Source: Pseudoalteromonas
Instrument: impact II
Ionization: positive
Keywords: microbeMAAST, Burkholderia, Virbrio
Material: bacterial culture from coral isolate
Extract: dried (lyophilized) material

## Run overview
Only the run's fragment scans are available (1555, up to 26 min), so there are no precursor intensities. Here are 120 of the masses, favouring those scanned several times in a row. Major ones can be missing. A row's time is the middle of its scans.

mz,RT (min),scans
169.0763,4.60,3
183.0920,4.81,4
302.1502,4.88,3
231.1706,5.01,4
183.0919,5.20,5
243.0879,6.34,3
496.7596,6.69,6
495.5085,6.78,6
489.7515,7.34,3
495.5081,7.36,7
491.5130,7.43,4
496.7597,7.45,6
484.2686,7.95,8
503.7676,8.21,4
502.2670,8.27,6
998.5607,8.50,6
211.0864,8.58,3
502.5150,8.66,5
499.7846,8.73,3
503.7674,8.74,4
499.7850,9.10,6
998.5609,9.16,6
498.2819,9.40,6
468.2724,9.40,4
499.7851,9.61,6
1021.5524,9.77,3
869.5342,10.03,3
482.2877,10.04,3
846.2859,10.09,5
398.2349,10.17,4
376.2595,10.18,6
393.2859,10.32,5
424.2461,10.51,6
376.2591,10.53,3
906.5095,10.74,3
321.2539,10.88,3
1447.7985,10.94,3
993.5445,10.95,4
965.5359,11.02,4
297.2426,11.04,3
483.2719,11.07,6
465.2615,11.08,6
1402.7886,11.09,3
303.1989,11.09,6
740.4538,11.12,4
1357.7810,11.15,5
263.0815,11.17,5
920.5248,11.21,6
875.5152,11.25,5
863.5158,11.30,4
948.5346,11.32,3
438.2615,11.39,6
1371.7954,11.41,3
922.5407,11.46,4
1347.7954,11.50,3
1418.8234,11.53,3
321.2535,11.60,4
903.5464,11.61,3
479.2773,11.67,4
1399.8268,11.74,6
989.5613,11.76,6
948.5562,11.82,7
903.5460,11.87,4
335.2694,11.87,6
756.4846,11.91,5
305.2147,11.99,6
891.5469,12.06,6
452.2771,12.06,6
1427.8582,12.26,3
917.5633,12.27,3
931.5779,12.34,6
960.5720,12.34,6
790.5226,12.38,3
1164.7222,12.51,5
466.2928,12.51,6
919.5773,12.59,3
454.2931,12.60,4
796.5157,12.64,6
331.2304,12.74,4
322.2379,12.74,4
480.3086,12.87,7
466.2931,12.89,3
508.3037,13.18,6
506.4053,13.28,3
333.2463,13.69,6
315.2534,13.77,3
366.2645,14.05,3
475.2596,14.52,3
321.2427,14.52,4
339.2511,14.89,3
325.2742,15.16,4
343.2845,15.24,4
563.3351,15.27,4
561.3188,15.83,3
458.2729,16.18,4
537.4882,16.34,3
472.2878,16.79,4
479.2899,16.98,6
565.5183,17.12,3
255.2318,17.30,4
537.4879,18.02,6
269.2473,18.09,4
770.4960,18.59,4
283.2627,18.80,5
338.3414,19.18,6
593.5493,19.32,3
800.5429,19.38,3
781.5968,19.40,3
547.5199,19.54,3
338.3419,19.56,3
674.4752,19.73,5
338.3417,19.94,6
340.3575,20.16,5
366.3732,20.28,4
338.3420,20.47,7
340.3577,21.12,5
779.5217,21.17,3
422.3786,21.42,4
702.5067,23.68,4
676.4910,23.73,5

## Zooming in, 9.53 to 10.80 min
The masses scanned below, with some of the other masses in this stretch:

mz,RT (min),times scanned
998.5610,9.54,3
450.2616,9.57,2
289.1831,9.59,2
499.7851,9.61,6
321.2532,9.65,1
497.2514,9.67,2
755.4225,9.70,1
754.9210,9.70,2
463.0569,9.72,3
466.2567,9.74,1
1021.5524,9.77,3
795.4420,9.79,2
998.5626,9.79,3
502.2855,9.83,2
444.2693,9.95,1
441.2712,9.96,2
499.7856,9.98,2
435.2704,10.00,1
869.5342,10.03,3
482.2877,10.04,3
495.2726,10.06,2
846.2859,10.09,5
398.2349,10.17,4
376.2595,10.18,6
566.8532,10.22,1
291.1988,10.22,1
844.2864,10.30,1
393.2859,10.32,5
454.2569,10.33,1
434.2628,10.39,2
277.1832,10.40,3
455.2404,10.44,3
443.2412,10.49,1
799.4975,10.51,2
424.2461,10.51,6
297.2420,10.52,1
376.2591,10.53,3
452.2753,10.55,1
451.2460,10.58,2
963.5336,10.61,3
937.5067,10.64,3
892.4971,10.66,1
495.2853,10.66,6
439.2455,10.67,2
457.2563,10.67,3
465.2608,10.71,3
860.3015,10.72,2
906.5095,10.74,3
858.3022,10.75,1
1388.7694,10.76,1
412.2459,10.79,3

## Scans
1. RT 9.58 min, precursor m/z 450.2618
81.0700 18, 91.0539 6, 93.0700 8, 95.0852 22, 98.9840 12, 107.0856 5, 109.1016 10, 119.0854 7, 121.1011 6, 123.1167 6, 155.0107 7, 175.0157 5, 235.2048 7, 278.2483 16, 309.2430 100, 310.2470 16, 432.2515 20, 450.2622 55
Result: lysophosphatidylethanolamine; LPE 16:2; C21H40NO7P; [M+H]+. Double-bond position and branching are not determined.
Annotated peaks:
450.2622 C21H41NO7P+ precursor
432.2515 C21H39NO6P+ (loss of H2O)
309.2430 C19H33O3+
278.2483 C18H32NO+
235.2048 C16H27O+
175.0157 C6H8O4P+
155.0107 C3H8O5P+
123.1167 C9H15+
121.1011 C9H13+
119.0854 C9H11+
109.1016 C8H13+
107.0856 C8H11+
98.9840 H4O4P+
95.0852 C7H11+
93.0700 C7H9+
91.0539 C7H7+
81.0700 C6H9+

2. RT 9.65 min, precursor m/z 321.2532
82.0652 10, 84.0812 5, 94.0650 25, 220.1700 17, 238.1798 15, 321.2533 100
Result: Tentative composition C19H33N2O2+.
Annotated peaks:
321.2533 C19H33N2O2+ precursor
238.1798 C14H24NO2+ (loss of C5H9N)
220.1700 C14H22NO+
94.0650 C6H8N+
84.0812 C5H10N+
82.0652 C5H8N+

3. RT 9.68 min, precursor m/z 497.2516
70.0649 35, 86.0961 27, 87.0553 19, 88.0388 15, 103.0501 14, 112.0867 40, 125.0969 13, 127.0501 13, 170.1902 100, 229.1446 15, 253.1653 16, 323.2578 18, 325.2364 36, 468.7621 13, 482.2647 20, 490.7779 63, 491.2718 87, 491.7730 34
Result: Small ions: 170.1902 C11H24N+, 127.0501 C5H7N2O2+, 125.0969 C8H13O+, 112.0867 C5H10N3+, 103.0501 C3H7N2O2+, 88.0388 C3H6NO2+, 87.0553 C3H7N2O+, 86.0961 C5H12N+, 70.0649 C4H8N+. No formula scored well. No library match.

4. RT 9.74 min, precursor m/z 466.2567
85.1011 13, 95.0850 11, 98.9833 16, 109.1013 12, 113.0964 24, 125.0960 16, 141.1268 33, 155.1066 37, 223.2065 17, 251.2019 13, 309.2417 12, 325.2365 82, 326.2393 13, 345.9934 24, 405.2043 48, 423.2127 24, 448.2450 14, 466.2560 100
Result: Probably PE 16:1, C21H40NO8P, as [M+H]+.
Annotated peaks:
466.2560 C21H41NO8P+ precursor
448.2450 C21H39NO7P+ (loss of H2O)
423.2127 C19H36O8P+ (loss of C2H5N)
405.2043 C19H34O7P+ (loss of C2H7NO)
325.2365 C19H33O4+
309.2417 C19H33O3+
223.2065 C15H27O+
155.1066 C9H15O2+
141.1268 C9H17O+
125.0960 C8H13O+
113.0964 C7H13O+
109.1013 C8H13+
98.9833 H4O4P+
95.0850 C7H11+
85.1011 C6H13+

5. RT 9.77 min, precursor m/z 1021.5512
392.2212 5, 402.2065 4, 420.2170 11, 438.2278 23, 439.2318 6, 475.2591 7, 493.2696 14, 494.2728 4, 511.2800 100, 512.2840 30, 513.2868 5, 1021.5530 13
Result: Composition C58H77N4O12+; not identified further.
Annotated peaks:
1021.5530 C58H77N4O12+ precursor
511.2800 C29H39N2O6+
438.2278 C26H32NO5+
392.2212 C25H30NO3+

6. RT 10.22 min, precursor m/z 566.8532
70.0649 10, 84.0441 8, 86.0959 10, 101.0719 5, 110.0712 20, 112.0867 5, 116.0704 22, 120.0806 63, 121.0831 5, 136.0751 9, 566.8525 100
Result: Small ions: 120.0806 C8H10N+, 116.0704 C5H10NO2+, 112.0867 C5H10N3+, 110.0712 C5H8N3+, 86.0959 C5H12N+, 84.0441 C4H6NO+, 70.0649 C4H8N+. No formula scored well. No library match.

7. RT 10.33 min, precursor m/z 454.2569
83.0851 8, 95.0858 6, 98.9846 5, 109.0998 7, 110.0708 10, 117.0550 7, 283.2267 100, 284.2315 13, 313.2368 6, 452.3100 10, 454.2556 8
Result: Tentative composition C20H41NO8P+.
Annotated peaks:
454.2556 C20H41NO8P+ precursor
313.2368 C18H33O4+
283.2267 C17H31O3+
117.0550 C5H9O3+
98.9846 H4O4P+
95.0858 C7H11+
83.0851 C6H11+

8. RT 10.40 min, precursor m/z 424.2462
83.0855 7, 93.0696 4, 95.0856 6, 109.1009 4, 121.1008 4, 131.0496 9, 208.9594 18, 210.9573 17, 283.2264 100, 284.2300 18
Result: lysophosphatidylethanolamine; LPE 14:1; C19H38NO7P; [M+H]+. Double-bond position and branching are not determined.
Annotated peaks:
283.2264 C17H31O3+
131.0496 C9H7O+
121.1008 C9H13+
109.1009 C8H13+
95.0856 C7H11+
93.0696 C7H9+
83.0855 C6H11+

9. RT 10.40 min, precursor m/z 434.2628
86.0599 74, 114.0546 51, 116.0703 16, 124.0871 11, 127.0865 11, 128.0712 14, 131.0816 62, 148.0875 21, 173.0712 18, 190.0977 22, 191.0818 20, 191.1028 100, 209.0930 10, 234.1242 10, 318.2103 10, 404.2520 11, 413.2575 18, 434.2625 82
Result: Precursor loses CH2O to 404.2520. Small ions: 131.0816 C5H11N2O2+, 128.0712 C6H10NO2+, 127.0865 C6H11N2O+, 124.0871 C6H10N3+, 116.0703 C5H10NO2+, 114.0546 C5H8NO2+, 86.0599 C4H8NO+. No formula scored well. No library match.

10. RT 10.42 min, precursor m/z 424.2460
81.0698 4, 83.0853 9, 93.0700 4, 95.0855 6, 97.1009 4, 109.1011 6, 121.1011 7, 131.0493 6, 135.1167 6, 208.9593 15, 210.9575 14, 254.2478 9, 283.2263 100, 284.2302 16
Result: [M+H]+ of LPE 14:1, C19H38NO7P (rule-based lipid annotation). The chain is known only by its carbons and double bonds.
Annotated peaks:
283.2263 C17H31O3+
254.2478 C16H32NO+
135.1167 C10H15+
131.0493 C9H7O+
121.1011 C9H13+
109.1011 C8H13+
97.1009 C7H13+
95.0855 C7H11+
93.0700 C7H9+
83.0853 C6H11+
81.0698 C6H9+

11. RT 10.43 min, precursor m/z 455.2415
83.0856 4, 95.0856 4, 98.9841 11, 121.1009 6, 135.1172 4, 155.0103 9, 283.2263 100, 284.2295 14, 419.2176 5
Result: Lipid LPG 14:1 (C20H39O9P, [M+H]+); chains and positions are not fixed.
Annotated peaks:
419.2176 C20H36O7P+ (loss of 2 H2O)
283.2263 C17H31O3+
155.0103 C3H8O5P+
135.1172 C10H15+
121.1009 C9H13+
98.9841 H4O4P+
95.0856 C7H11+
83.0856 C6H11+

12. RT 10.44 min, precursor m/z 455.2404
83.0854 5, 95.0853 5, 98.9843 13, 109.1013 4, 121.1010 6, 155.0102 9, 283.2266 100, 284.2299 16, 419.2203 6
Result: Lipid LPG 14:1 (C20H39O9P, [M+H]+); chains and positions are not fixed.
Annotated peaks:
419.2203 C20H36O7P+ (loss of 2 H2O)
283.2266 C17H31O3+
155.0102 C3H8O5P+
121.1010 C9H13+
109.1013 C8H13+
98.9843 H4O4P+
95.0853 C7H11+
83.0854 C6H11+

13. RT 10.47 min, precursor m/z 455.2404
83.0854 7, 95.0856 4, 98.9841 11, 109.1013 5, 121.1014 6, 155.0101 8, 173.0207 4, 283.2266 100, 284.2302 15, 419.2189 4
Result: Lipid LPG 14:1 (C20H39O9P, [M+H]+); chains and positions are not fixed.
Annotated peaks:
419.2189 C20H36O7P+ (loss of 2 H2O)
283.2266 C17H31O3+
173.0207 C3H10O6P+
155.0101 C3H8O5P+
121.1014 C9H13+
109.1013 C8H13+
98.9841 H4O4P+
95.0856 C7H11+
83.0854 C6H11+

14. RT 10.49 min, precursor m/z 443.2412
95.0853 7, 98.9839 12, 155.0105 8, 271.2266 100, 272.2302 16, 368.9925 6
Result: Probably LPG 13:0, C19H39O9P, as [M+H]+.
Annotated peaks:
271.2266 C16H31O3+
155.0105 C3H8O5P+
98.9839 H4O4P+
95.0853 C7H11+

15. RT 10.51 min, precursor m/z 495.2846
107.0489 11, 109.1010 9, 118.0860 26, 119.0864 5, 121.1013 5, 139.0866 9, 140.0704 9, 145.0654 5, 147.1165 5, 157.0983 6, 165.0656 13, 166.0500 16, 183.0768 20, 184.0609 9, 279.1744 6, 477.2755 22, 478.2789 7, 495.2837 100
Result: Likely formula C29H38N2O5 ([M+H]+, ion C29H39N2O5+).
Annotated peaks:
495.2837 C29H39N2O5+ precursor
477.2755 C29H37N2O4+ (loss of H2O)
279.1744 C20H23O+
184.0609 C8H10NO4+
183.0768 C8H11N2O3+
166.0500 C8H8NO3+
165.0656 C8H9N2O2+
147.1165 C11H15+
145.0654 C10H9O+
140.0704 C7H10NO2+
139.0866 C7H11N2O+
121.1013 C9H13+
118.0860 C5H12NO2+
109.1010 C8H13+
107.0489 C7H7O+
Ranked candidates for C29H38N2O5 [M+H]+:
CCC1C(C)CC2C3CC4=CCC(=O)c5c(O)[nH]c(c5O)CCCNC(=O)C=CCC4C3C3OC3C12, p=0.09
Xanthobaccin C, CCC1CC2CC3C4CC=CC(=O)NCCCC5NC(=O)C(=C5O)C(=O)C=CC4CC(=O)C3C2C1C, p=0.08
none of these, p=0.83

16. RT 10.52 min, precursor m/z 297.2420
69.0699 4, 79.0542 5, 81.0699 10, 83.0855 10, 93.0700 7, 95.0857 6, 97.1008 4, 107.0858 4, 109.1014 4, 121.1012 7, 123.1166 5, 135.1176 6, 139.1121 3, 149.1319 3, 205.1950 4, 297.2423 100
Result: Composition C18H33O3+; not identified further. Likely class: Glycerolipids.
Annotated peaks:
297.2423 C18H33O3+ precursor
205.1950 C15H25+ (loss of C3H8O3)
149.1319 C11H17+
139.1121 C9H15O+
135.1176 C10H15+
123.1166 C9H15+
121.1012 C9H13+
109.1014 C8H13+
107.0858 C8H11+
97.1008 C7H13+
95.0857 C7H11+
93.0700 C7H9+
83.0855 C6H11+
81.0699 C6H9+
79.0542 C6H7+
69.0699 C5H9+

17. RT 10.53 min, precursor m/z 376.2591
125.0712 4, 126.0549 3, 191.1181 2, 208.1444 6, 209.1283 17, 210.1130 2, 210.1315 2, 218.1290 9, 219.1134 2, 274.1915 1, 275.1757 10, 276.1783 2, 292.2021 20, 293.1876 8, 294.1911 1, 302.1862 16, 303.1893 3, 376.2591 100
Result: Composition C21H34N3O3+; not identified further.
Annotated peaks:
376.2591 C21H34N3O3+ precursor
302.1862 C17H24N3O2+ (loss of C4H10O)
293.1876 C19H23N3+•
292.2021 C16H26N3O2+ (loss of C5H8O)
275.1757 C16H23N2O2+
274.1915 C16H24N3O+
219.1134 C12H15N2O2+
218.1290 C12H16N3O+
210.1130 C11H16NO3+
209.1283 C11H17N2O2+
208.1444 C11H18N3O+
191.1181 C11H15N2O+
126.0549 C6H8NO2+
125.0712 C6H9N2O+

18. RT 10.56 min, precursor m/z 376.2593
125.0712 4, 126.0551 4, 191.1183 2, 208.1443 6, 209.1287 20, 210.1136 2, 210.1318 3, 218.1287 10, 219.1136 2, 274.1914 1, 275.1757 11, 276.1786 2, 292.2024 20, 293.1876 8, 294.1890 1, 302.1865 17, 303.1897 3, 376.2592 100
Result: Composition C21H34N3O3+; not identified further.
Annotated peaks:
376.2592 C21H34N3O3+ precursor
302.1865 C17H24N3O2+ (loss of C4H10O)
293.1876 C19H23N3+•
292.2024 C16H26N3O2+ (loss of C5H8O)
275.1757 C16H23N2O2+
274.1914 C16H24N3O+
219.1136 C12H15N2O2+
218.1287 C12H16N3O+
209.1287 C11H17N2O2+
208.1443 C11H18N3O+
191.1183 C11H15N2O+
126.0551 C6H8NO2+
125.0712 C6H9N2O+

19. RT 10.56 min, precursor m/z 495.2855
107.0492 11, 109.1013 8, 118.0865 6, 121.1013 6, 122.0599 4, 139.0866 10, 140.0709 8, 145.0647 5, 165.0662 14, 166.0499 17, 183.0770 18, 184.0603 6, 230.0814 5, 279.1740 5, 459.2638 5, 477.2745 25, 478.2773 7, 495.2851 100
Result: Composition C29H39N2O5+; not identified further.
Annotated peaks:
495.2851 C29H39N2O5+ precursor
477.2745 C29H37N2O4+ (loss of H2O)
459.2638 C29H35N2O3+ (loss of 2 H2O)
279.1740 C20H23O+
230.0814 C13H12NO3+
184.0603 C8H10NO4+
183.0770 C8H11N2O3+
166.0499 C8H8NO3+
165.0662 C8H9N2O2+
145.0647 C10H9O+
140.0709 C7H10NO2+
139.0866 C7H11N2O+
122.0599 C7H8NO+
121.1013 C9H13+
118.0865 C5H12NO2+
109.1013 C8H13+
107.0492 C7H7O+

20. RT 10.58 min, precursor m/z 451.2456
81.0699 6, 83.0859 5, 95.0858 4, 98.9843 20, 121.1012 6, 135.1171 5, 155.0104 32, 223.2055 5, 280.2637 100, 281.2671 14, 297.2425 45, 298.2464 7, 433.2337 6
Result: Tentative composition C21H40O8P+.

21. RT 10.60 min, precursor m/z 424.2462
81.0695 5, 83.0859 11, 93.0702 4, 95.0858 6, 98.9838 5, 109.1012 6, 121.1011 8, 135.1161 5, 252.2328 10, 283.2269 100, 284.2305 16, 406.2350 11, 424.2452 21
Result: Level 3: LPE 14:1 | C19H38NO7P | [M+H]+.
Annotated peaks:
424.2452 C19H39NO7P+ precursor
406.2350 C19H37NO6P+ (loss of H2O)
283.2269 C17H31O3+
252.2328 C16H30NO+
135.1161 C10H15+
121.1011 C9H13+
109.1012 C8H13+
98.9838 H4O4P+
95.0858 C7H11+
93.0702 C7H9+
83.0859 C6H11+
81.0695 C6H9+

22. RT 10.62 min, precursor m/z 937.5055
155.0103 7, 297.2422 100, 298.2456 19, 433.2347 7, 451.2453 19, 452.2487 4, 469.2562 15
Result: Composition C42H83O18P2+; not identified further.
Annotated peaks:
451.2453 C21H40O8P+
433.2347 C21H38O7P+
297.2422 C18H33O3+
155.0103 C3H8O5P+

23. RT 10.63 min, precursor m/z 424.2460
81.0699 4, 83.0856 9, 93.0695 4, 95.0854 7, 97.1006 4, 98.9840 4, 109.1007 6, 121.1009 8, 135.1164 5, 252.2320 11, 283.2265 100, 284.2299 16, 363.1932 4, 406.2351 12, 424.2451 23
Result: LPE 14:1, C19H38NO7P, [M+H]+; lysophosphatidylethanolamine by its class-specific fragments.
Annotated peaks:
424.2451 C19H39NO7P+ precursor
406.2351 C19H37NO6P+ (loss of H2O)
363.1932 C17H32O6P+ (loss of C2H7NO)
283.2265 C17H31O3+
252.2320 C16H30NO+
135.1164 C10H15+
121.1009 C9H13+
109.1007 C8H13+
98.9840 H4O4P+
97.1006 C7H13+
95.0854 C7H11+
93.0695 C7H9+
83.0856 C6H11+
81.0699 C6H9+

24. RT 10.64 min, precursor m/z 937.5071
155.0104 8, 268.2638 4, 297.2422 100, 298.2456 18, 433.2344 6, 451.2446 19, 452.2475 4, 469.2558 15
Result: Composition C42H83O18P2+; not identified further. Likely class: Glycerophospholipids.
Annotated peaks:
469.2558 C21H42O9P+
451.2446 C21H40O8P+
433.2344 C21H38O7P+
297.2422 C18H33O3+
155.0104 C3H8O5P+

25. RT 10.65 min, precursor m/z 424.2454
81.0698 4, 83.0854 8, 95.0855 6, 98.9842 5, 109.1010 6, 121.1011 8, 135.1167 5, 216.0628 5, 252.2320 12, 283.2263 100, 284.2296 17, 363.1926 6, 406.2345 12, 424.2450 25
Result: Fragments are those of a lysophosphatidylethanolamine. Mass fits LPE 14:1, C19H38NO7P, as [M+H]+. The chain is known only by its carbons and double bonds.
Annotated peaks:
424.2450 C19H39NO7P+ precursor
406.2345 C19H37NO6P+ (loss of H2O)
363.1926 C17H32O6P+ (loss of C2H7NO)
283.2263 C17H31O3+
252.2320 C16H30NO+
216.0628 C5H15NO6P+
135.1167 C10H15+
121.1011 C9H13+
109.1010 C8H13+
98.9842 H4O4P+
95.0855 C7H11+
83.0854 C6H11+
81.0698 C6H9+

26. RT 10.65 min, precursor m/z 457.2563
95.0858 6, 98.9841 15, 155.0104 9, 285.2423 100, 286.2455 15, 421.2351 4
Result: Tentatively the lipid LPG 14:0 (C20H41O9P, [M+H]+).
Annotated peaks:
421.2351 C20H38O7P+ (loss of 2 H2O)
285.2423 C17H33O3+
155.0104 C3H8O5P+
98.9841 H4O4P+
95.0858 C7H11+

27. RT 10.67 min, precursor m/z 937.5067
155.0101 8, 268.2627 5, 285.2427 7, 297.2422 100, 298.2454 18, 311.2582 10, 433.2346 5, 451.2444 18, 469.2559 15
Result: Composition C42H83O18P2+; not identified further.
Annotated peaks:
469.2559 C21H42O9P+
451.2444 C21H40O8P+
433.2346 C21H38O7P+
311.2582 C19H35O3+
297.2422 C18H33O3+
285.2427 C17H33O3+
155.0101 C3H8O5P+

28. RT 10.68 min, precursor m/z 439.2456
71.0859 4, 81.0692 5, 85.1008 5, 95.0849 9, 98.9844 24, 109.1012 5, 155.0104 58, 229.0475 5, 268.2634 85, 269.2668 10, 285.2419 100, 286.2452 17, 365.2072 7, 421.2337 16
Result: Appears at about the same time as scan 26, and together they fit one molecule, C20H41O9P, as [M+H]+ there and [M+H-H2O]+ here. That would make the ion C20H40O8P+.
Annotated peaks:
421.2337 C20H38O7P+ (loss of H2O)
365.2072 C17H34O6P+ (loss of C3H6O2)
285.2419 C17H33O3+
229.0475 C6H14O7P+
155.0104 C3H8O5P+
109.1012 C8H13+
98.9844 H4O4P+
95.0849 C7H11+
85.1008 C6H13+
81.0692 C6H9+
71.0859 C5H11+

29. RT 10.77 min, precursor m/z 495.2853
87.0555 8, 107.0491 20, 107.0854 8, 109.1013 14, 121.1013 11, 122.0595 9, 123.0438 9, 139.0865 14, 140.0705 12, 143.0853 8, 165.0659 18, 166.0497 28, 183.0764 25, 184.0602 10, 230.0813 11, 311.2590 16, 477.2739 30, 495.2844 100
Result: Likely formula C29H38N2O5 ([M+H]+, ion C29H39N2O5+).
Annotated peaks:
495.2844 C29H39N2O5+ precursor
477.2739 C29H37N2O4+ (loss of H2O)
230.0813 C13H12NO3+
184.0602 C8H10NO4+
183.0764 C8H11N2O3+
166.0497 C8H8NO3+
165.0659 C8H9N2O2+
143.0853 C11H11+
140.0705 C7H10NO2+
139.0865 C7H11N2O+
123.0438 C7H7O2+
122.0595 C7H8NO+
121.1013 C9H13+
109.1013 C8H13+
107.0854 C8H11+
107.0491 C7H7O+
87.0555 C3H7N2O+
Ranked candidates for C29H38N2O5 [M+H]+:
Ikarugamycin epoxide, CCC1C(C)CC2C3CC4C=CC(O)=C5C(=O)NC(CCCNC(=O)C=CCC4C3C3OC3C12)C5=O, p=0.13
Xanthobaccin C, CCC1CC2CC3C4CC=CC(=O)NCCCC5NC(=O)C(=C5O)C(=O)C=CC4CC(=O)C3C2C1C, p=0.13
none of these, p=0.74

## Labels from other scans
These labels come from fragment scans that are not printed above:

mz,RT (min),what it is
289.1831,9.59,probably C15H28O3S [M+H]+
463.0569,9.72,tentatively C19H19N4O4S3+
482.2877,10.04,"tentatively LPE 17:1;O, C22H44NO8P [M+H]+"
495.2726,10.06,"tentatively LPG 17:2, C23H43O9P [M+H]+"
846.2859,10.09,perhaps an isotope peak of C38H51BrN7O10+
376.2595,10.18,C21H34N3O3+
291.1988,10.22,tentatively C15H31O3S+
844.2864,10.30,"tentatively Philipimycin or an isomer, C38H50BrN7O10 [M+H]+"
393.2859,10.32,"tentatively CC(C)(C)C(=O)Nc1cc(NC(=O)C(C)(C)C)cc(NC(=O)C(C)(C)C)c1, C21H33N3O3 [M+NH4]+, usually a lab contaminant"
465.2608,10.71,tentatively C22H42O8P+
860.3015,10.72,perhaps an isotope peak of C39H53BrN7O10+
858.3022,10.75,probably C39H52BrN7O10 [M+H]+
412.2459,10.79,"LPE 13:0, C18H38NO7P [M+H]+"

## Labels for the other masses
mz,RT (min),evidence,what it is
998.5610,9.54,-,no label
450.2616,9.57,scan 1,"LPE 16:2, C21H40NO7P [M+H]+"
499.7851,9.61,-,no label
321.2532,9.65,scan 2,tentatively C19H33N2O2+
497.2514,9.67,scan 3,no label
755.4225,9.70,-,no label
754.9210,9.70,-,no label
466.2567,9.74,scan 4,"likely PE 16:1, C21H40NO8P [M+H]+"
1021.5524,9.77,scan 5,C58H77N4O12+
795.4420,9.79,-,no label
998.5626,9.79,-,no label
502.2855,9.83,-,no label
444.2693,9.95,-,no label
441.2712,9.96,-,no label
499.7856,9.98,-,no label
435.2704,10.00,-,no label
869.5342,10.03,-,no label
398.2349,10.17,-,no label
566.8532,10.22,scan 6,no label
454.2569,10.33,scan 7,tentatively C20H41NO8P+
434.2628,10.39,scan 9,no label
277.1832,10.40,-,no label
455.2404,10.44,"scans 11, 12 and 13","LPG 14:1, C20H39O9P [M+H]+"
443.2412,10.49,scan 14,"likely LPG 13:0, C19H39O9P [M+H]+, often an added standard"
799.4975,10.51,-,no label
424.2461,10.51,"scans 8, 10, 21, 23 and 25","LPE 14:1, C19H38NO7P [M+H]+"
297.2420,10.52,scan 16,C18H33O3+
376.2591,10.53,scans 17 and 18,C21H34N3O3+
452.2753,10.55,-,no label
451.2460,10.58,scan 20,tentatively C21H40O8P+
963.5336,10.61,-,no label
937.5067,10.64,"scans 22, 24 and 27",C42H83O18P2+
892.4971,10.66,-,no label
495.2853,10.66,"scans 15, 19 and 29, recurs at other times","probably C29H38N2O5 [M+H]+ (perhaps background, or a peak's tail)"
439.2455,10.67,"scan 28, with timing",probably [M+H-H2O]+ of the molecule that gives 457.2563 (tentatively LPG 14:0)
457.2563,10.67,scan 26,"tentatively LPG 14:0, C20H41O9P [M+H]+"
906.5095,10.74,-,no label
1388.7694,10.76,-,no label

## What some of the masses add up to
- At 10.67 min, 2 masses probably come from one molecule, tentatively LPG 14:0 (C20H41O9P): 457.2563 [M+H]+ and 439.2455 [M+H-H2O]+.